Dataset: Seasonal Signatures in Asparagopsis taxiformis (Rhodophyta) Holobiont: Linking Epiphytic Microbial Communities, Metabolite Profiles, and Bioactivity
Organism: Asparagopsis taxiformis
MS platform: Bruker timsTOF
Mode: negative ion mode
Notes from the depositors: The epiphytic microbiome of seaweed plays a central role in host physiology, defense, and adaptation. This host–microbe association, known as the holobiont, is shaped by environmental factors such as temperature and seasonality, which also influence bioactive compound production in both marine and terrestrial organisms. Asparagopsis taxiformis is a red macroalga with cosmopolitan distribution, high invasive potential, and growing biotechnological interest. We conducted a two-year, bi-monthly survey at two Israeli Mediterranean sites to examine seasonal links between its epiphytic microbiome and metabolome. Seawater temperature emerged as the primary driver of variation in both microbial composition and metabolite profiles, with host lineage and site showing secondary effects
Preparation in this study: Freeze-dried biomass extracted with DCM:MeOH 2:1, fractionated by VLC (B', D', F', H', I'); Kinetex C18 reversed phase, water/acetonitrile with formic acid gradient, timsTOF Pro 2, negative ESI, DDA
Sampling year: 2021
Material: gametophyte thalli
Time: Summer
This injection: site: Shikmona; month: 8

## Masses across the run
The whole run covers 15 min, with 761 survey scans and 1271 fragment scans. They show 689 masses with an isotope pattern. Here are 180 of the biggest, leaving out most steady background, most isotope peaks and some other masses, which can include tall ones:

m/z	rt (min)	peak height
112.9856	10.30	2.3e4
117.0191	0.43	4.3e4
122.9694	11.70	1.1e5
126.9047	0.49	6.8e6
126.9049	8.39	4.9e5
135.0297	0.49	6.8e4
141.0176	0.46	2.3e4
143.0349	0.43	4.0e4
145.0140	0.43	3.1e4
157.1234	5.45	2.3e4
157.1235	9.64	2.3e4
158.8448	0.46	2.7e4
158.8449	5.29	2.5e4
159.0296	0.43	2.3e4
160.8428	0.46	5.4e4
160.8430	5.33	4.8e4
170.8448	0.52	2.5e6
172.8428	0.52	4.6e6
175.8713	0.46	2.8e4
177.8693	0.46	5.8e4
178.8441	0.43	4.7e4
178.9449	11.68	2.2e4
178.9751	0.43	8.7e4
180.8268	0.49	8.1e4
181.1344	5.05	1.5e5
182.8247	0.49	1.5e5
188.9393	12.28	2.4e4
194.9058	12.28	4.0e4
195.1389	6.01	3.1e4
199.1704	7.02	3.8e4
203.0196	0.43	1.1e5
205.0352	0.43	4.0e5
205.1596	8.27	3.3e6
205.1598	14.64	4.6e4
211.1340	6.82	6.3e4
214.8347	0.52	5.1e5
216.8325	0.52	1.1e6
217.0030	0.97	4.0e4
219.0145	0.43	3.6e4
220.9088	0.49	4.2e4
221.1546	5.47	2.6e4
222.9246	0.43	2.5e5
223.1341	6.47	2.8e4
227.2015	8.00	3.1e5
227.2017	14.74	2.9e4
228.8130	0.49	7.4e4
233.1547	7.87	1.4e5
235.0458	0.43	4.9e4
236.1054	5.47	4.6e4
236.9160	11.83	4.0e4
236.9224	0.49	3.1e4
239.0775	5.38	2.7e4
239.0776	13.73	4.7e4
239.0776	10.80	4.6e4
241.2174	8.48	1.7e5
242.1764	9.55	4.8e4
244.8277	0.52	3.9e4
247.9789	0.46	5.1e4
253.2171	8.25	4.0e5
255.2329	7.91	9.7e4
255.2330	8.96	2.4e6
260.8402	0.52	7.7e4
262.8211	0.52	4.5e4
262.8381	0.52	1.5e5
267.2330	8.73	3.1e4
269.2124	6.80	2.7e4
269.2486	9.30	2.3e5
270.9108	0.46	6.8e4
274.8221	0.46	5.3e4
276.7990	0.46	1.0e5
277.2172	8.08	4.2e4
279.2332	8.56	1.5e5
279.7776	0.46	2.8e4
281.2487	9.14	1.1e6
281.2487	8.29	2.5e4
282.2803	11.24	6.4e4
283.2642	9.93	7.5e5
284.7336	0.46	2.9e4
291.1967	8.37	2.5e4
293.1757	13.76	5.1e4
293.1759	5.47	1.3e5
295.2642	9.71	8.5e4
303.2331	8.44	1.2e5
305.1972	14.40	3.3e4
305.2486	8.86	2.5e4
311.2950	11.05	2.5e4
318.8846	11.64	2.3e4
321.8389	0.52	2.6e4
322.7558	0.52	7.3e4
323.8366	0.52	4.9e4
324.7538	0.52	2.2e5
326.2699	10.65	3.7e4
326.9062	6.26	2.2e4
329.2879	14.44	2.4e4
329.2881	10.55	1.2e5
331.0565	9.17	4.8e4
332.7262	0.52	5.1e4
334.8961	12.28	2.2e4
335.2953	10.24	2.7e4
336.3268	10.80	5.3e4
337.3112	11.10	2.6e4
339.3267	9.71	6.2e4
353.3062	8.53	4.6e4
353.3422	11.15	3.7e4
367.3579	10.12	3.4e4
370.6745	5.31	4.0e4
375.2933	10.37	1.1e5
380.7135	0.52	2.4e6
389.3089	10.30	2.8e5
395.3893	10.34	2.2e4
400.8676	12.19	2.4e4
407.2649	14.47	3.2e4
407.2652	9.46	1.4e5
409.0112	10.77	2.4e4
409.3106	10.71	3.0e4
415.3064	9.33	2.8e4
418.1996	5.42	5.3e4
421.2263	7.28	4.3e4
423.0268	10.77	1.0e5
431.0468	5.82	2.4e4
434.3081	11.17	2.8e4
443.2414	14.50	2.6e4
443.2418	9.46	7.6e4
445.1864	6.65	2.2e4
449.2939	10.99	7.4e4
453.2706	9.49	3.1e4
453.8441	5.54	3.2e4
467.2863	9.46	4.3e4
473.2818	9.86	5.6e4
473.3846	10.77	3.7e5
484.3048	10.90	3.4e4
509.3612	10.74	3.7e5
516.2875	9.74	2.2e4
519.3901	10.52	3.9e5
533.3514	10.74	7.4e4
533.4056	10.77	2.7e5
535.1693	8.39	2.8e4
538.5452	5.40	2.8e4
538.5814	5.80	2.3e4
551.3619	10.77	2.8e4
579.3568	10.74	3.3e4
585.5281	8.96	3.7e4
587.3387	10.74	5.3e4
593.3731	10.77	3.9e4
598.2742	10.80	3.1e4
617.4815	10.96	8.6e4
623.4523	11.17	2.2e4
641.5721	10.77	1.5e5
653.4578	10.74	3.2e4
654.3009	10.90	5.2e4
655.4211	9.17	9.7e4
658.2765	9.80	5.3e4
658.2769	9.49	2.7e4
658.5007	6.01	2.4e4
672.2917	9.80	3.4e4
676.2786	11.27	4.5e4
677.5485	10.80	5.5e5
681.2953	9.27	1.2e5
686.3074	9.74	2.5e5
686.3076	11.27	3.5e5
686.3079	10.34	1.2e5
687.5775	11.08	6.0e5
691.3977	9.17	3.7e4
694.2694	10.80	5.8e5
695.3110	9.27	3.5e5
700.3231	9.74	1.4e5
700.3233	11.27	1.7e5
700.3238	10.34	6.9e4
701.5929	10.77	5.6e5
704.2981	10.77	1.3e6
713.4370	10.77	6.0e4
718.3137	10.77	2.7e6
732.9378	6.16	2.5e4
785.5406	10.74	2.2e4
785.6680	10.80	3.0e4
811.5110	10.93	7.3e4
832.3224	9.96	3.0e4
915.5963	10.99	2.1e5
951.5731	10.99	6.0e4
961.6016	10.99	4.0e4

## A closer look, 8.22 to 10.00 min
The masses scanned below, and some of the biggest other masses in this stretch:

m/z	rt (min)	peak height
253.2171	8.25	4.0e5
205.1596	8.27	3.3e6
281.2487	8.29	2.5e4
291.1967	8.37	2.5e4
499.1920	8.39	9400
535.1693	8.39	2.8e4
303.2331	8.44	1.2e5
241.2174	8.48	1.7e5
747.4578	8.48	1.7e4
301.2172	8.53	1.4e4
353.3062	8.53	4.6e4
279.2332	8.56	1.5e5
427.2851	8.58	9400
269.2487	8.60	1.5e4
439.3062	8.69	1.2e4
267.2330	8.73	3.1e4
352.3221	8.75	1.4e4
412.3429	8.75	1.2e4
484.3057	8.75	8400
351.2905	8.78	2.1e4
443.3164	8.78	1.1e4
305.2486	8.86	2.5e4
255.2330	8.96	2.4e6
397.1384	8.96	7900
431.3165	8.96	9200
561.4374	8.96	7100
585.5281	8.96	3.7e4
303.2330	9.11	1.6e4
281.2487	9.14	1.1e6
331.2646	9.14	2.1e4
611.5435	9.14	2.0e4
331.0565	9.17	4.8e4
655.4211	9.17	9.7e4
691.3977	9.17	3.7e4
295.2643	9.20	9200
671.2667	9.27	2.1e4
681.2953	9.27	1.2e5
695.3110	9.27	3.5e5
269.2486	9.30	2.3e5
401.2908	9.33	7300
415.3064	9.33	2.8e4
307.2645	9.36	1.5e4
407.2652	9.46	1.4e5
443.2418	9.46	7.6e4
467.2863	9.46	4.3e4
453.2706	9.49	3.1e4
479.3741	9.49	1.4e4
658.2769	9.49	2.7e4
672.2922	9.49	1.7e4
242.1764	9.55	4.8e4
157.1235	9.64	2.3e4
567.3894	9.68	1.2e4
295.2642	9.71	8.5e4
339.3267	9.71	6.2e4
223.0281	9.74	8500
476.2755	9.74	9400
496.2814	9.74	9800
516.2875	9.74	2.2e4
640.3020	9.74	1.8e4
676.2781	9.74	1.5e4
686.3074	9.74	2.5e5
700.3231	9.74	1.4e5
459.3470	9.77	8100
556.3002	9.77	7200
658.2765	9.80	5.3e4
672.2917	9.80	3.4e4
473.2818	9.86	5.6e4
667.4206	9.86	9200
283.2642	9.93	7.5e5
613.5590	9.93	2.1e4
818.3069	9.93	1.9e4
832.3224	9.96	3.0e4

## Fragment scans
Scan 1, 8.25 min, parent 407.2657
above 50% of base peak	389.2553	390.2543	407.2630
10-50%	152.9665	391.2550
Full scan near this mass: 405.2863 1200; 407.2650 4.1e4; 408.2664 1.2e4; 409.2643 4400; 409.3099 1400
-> Tentative composition C20H39O8-. A better scan would help confirm this.
Peak formulas, by exact mass: m/z 389.2553 C20H37O7- (H2O lost) | m/z 407.2630 C20H39O8- (precursor)

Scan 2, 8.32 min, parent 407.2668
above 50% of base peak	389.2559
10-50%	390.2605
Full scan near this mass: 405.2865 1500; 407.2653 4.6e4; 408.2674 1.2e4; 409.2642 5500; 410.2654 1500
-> Tentative composition C20H39O8-. A better scan would help confirm this.
Peak formulas, by exact mass: m/z 389.2559 C20H37O7- (H2O lost)

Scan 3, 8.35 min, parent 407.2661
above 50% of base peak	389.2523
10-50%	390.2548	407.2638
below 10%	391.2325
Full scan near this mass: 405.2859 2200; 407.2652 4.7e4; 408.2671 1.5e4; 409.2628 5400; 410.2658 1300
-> Tentative composition C20H39O8-. A better scan would help confirm this.

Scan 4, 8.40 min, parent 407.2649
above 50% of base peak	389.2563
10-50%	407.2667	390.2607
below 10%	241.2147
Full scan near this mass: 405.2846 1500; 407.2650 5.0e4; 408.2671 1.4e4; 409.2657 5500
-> Tentative composition C20H39O8-.
Peak formulas, by exact mass: m/z 389.2563 C20H37O7- (H2O lost) | m/z 407.2667 C20H39O8- (precursor)

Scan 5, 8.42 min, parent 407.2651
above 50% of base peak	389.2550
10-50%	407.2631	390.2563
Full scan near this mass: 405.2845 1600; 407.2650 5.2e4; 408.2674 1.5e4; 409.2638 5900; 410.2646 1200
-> Tentative composition C20H39O8-. A better scan would help confirm this.
Peak formulas, by exact mass: m/z 389.2550 C20H37O7- (H2O lost) | m/z 407.2631 C20H39O8- (precursor)

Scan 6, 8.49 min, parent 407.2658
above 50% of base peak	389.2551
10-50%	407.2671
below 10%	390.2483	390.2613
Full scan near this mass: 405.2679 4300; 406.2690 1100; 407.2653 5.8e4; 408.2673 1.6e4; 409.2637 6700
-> Tentative composition C20H39O8-. A better scan would help confirm this.
Peak formulas, by exact mass: m/z 389.2551 C20H37O7- (H2O lost) | m/z 407.2671 C20H39O8- (precursor)

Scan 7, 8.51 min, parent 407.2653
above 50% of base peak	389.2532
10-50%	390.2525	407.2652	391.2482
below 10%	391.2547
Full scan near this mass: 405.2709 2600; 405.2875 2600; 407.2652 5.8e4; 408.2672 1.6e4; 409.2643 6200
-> Tentative composition C20H39O8-. A better scan would help confirm this.
Peak formulas, by exact mass: m/z 389.2532 C20H37O7- (H2O lost) | m/z 407.2652 C20H39O8- (precursor)

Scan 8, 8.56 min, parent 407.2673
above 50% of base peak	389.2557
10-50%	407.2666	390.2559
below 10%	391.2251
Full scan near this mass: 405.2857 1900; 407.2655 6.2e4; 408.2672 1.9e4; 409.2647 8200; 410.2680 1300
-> Tentative composition C20H39O8-. A better scan would help confirm this.
Peak formulas, by exact mass: m/z 389.2557 C20H37O7- (H2O lost) | m/z 407.2666 C20H39O8- (precursor)

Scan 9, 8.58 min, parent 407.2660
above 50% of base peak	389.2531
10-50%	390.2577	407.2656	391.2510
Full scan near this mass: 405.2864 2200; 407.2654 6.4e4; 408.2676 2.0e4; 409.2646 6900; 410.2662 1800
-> Tentative composition C20H39O8-. A better scan would help confirm this.
Peak formulas, by exact mass: m/z 389.2531 C20H37O7- (H2O lost) | m/z 407.2656 C20H39O8- (precursor)

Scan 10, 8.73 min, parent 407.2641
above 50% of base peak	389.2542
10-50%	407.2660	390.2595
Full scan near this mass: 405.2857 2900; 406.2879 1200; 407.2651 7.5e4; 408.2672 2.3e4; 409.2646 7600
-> Tentative composition C20H39O8-. A better scan would help confirm this.
Peak formulas, by exact mass: m/z 389.2542 C20H37O7- (H2O lost) | m/z 407.2660 C20H39O8- (precursor)

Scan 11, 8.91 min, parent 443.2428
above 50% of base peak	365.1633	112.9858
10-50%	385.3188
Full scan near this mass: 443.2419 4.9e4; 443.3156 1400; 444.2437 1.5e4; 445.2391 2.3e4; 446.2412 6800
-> This mass peaks at the same time as that of scan 1, and the two masses fit one molecule, C20H40O8, as [M-H]- there and [M+Cl]- here. From this scan alone: Composition C26H35O6-; not identified further. A better scan would help confirm this. Much of the strong signal is not assigned to this ion.

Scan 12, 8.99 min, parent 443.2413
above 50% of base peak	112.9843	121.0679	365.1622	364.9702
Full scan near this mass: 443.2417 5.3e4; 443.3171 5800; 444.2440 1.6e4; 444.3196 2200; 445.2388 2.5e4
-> This mass peaks at the same time as that of scan 1, and the two masses fit one molecule, C20H40O8, as [M-H]- there and [M+Cl]- here. The ion is then C20H40ClO8-.

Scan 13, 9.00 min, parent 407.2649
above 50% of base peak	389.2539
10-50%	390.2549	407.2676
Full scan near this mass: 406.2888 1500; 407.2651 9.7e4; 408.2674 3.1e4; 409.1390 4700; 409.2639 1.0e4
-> Composition C20H39O8-; not identified further. A better scan would help confirm this.
Peak formulas, by exact mass: m/z 389.2539 C20H37O7- (H2O lost) | m/z 407.2676 C20H39O8- (precursor)

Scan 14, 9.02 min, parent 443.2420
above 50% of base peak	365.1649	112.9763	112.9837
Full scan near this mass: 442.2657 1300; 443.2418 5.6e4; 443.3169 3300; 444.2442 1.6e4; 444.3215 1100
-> This mass peaks at the same time as that of scan 1, and the two masses fit one molecule, C20H40O8, as [M-H]- there and [M+Cl]- here. Going by this scan only: Composition C26H35O6-; not identified further. A better scan would help confirm this. Much of the strong signal is not assigned to this ion.

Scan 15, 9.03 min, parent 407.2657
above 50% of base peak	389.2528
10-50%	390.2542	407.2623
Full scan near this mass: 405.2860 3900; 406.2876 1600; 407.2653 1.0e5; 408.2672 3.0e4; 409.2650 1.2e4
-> Composition C20H39O8-; not identified further. A better scan would help confirm this.

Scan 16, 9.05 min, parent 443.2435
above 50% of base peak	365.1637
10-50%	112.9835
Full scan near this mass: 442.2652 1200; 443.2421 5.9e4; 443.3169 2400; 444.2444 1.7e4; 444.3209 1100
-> This mass peaks at the same time as that of scan 1, and the two masses fit one molecule, C20H40O8, as [M-H]- there and [M+Cl]- here. From this scan alone: Composition C26H35O6-; not identified further. A better scan would help confirm this. Much of the strong signal is not assigned to this ion.

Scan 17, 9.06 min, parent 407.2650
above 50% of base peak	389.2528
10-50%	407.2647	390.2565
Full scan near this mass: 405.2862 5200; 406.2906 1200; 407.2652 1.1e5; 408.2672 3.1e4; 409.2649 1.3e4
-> Composition C20H39O8-; not identified further. A better scan would help confirm this.

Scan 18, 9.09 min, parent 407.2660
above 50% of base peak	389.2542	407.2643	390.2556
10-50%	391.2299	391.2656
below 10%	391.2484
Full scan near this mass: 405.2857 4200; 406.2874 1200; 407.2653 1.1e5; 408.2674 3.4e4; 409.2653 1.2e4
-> Composition C20H39O8-; not identified further. A better scan would help confirm this.
Peak formulas, by exact mass: m/z 389.2542 C20H37O7- (H2O lost) | m/z 407.2643 C20H39O8- (precursor)

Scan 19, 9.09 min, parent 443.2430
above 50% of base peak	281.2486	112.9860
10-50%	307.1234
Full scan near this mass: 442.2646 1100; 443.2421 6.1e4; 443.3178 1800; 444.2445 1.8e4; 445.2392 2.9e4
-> This mass peaks at the same time as that of scan 1, and together they fit one molecule, C20H40O8, as [M-H]- there and [M+Cl]- here. Going by this scan only: Composition C26H35O6-; not identified further. A better scan would help confirm this.

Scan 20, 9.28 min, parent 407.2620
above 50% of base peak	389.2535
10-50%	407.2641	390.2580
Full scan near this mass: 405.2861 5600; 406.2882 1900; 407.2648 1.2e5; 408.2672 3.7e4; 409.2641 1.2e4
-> Tentative composition C24H39O3S-. A better scan would help confirm this.
Peak formulas, by exact mass: m/z 389.2535 C24H37O2S- (H2O lost) | m/z 407.2641 C24H39O3S- (precursor)

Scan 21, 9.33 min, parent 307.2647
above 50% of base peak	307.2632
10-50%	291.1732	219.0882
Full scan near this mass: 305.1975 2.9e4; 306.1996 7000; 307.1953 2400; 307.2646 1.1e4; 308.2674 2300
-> Tentative composition C20H35O2-. A better scan would help confirm this.

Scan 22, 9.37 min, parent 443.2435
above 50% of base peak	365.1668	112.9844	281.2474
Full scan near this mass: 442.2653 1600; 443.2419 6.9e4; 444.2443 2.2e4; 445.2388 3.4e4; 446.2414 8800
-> This mass peaks at the same time as that of scan 1, and the two masses fit one molecule, C20H40O8, as [M-H]- there and [M+Cl]- here. From this scan alone: Composition C26H35O6-; not identified further. A better scan would help confirm this. Much of the strong signal is not assigned to this ion.

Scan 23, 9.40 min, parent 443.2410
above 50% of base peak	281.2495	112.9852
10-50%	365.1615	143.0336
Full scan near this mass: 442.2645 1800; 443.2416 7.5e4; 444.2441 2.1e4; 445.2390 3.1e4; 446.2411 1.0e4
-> This mass peaks at the same time as that of scan 1, and together they fit one molecule, C20H40O8, as [M-H]- there and [M+Cl]- here. That would make the ion C20H40ClO8-.

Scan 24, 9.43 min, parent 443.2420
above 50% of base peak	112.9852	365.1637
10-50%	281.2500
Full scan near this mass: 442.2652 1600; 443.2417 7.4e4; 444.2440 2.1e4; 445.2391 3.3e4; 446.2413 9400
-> This mass peaks at the same time as that of scan 1, and the two masses fit one molecule, C20H40O8, as [M-H]- there and [M+Cl]- here. That would make the ion C20H40ClO8-.

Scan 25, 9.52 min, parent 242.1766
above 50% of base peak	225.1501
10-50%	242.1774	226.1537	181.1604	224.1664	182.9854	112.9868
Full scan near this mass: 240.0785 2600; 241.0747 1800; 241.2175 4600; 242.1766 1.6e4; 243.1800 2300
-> Ion C13H24NO3-, likely [M-H]- of C13H25NO3; structure open. Likely class: Fatty Acyls.
Possible structures for C13H25NO3 [M-H]- (probability): 13-amino-13-oxotridecanoic acid, NC(=O)CCCCCCCCCCCC(=O)O (in silico): 0.18 | other: 0.82
Peak formulas, by exact mass: m/z 181.1604 C12H21O- (CH3NO2 lost) | m/z 224.1664 C13H22NO2- (H2O lost) | m/z 225.1501 C13H21O3- (NH3 lost) | m/z 242.1774 C13H24NO3- (precursor)

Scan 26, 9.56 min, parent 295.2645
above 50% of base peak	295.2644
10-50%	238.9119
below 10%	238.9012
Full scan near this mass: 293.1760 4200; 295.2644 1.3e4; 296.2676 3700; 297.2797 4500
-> Composition C19H35O2-; not identified further. A better scan would help confirm this.

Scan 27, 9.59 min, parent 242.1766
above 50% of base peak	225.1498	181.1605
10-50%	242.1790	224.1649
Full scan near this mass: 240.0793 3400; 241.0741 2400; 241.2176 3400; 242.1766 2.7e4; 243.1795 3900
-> Ion C13H24NO3-, likely [M-H]- of C13H25NO3; structure open. Likely class: Fatty Acyls.
Possible structures for C13H25NO3 [M-H]- (probability): 13-amino-13-oxotridecanoic acid, NC(=O)CCCCCCCCCCCC(=O)O (in silico): 0.17 | other: 0.83
Peak formulas, by exact mass: m/z 181.1605 C12H21O- (CH3NO2 lost) | m/z 224.1649 C13H22NO2- (H2O lost) | m/z 225.1498 C13H21O3- (NH3 lost) | m/z 242.1790 C13H24NO3- (precursor)

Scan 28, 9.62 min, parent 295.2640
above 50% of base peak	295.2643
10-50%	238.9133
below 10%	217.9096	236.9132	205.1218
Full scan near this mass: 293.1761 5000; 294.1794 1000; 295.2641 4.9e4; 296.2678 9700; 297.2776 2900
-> Tentative composition C19H35O2-.

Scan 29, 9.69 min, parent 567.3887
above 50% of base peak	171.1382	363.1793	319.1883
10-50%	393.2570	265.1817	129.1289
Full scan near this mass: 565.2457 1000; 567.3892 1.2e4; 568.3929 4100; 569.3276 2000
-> Tentative composition C32H55O8-. A better scan would help confirm this.

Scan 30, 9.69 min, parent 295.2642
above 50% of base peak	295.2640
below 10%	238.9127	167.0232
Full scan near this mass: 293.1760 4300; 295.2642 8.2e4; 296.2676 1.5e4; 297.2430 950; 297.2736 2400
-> Composition C19H35O2-; not identified further. A better scan would help confirm this.

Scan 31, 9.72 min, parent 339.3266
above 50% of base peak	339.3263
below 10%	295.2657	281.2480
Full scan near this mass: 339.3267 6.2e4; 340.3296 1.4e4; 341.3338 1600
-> Ion C22H43O2-, likely [M-H]- of C22H44O2; structure open.
Peak formulas, by exact mass: m/z 281.2480 C18H33O2- (C4H10 lost) | m/z 295.2657 C19H35O2- (C3H8 lost) | m/z 339.3263 C22H43O2- (precursor)

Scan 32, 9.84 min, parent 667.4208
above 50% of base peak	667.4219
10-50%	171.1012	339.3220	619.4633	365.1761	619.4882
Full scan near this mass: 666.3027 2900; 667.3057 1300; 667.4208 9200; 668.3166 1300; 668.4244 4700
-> Tentative composition C40H59O8-. A better scan would help confirm this.

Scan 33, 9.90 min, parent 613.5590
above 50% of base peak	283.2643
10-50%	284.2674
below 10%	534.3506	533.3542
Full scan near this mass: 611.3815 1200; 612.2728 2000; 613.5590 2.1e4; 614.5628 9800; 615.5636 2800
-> Candidate ion formulas, none certain: C41H73O3-, score 0.31.

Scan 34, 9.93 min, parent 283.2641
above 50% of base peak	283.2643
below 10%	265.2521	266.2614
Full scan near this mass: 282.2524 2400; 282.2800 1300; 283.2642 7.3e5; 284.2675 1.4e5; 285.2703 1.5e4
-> Composition C18H35O2-; not identified further. A better scan would help confirm this.

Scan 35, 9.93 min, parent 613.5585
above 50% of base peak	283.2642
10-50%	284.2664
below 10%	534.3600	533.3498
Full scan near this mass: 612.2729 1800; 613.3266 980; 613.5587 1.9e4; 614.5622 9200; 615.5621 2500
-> Candidate ion formulas, none certain: C41H73O3-, score 0.63. If right, neutral C41H74O3, [M-H]-.

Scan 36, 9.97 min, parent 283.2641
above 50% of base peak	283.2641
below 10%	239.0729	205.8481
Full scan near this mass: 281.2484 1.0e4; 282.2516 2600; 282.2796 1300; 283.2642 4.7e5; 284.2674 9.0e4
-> Composition C18H35O2-; not identified further. A better scan would help confirm this.

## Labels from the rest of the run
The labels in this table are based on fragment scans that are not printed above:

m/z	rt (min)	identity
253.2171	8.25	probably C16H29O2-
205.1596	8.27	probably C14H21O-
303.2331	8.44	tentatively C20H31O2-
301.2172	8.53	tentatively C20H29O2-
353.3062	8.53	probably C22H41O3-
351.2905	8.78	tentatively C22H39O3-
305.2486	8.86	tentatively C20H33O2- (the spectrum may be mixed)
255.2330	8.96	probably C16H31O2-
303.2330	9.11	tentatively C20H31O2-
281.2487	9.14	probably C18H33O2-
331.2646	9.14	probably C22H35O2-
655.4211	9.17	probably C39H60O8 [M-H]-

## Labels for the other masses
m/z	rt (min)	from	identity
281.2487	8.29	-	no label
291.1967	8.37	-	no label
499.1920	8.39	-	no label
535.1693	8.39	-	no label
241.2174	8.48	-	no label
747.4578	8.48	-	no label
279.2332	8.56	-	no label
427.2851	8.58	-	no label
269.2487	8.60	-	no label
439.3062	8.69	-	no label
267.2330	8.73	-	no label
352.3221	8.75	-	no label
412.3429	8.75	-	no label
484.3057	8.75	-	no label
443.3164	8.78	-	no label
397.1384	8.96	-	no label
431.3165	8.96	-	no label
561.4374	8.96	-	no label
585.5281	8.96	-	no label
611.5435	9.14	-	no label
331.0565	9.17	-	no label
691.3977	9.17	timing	probably [M+Cl]- of the molecule that gives 655.4211 (C39H60O8)
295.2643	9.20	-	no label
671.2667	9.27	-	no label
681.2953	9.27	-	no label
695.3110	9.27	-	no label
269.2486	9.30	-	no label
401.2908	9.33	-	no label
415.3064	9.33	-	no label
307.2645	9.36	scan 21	tentatively C20H35O2-
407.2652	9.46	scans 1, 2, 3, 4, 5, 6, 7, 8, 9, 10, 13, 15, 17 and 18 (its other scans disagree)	tentatively C20H39O8-, which with 453.2706 and 443.2418 fits [M-H]- of C20H40O8
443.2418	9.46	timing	probably [M+Cl]- of the molecule that gives 407.2652 (tentatively C20H40O8)
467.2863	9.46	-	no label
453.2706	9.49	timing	probably [M+HCOO]- of the molecule that gives 407.2652 (tentatively C20H40O8)
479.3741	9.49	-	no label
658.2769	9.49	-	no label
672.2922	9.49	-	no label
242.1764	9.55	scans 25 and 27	probably C13H25NO3 [M-H]-
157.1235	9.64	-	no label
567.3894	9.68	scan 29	tentatively C32H55O8-
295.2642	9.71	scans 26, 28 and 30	probably C19H35O2-
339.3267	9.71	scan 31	probably C22H44O2 [M-H]-
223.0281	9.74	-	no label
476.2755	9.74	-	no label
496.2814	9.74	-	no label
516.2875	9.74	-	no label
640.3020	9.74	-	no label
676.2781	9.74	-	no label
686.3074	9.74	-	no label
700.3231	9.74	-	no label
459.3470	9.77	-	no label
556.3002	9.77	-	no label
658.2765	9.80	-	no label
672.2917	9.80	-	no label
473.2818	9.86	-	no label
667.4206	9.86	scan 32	tentatively C40H59O8-
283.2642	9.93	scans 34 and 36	probably C18H35O2-
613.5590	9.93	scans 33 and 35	no label
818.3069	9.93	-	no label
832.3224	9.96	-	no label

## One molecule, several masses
- At 9.17 min, 2 masses probably come from one molecule, C39H60O8: 655.4211 [M-H]- and 691.3977 [M+Cl]-.
- At 9.46 min, 3 masses probably come from one molecule, C20H40O8: 407.2652 [M-H]-, 453.2706 [M+HCOO]- and 443.2418 [M+Cl]-.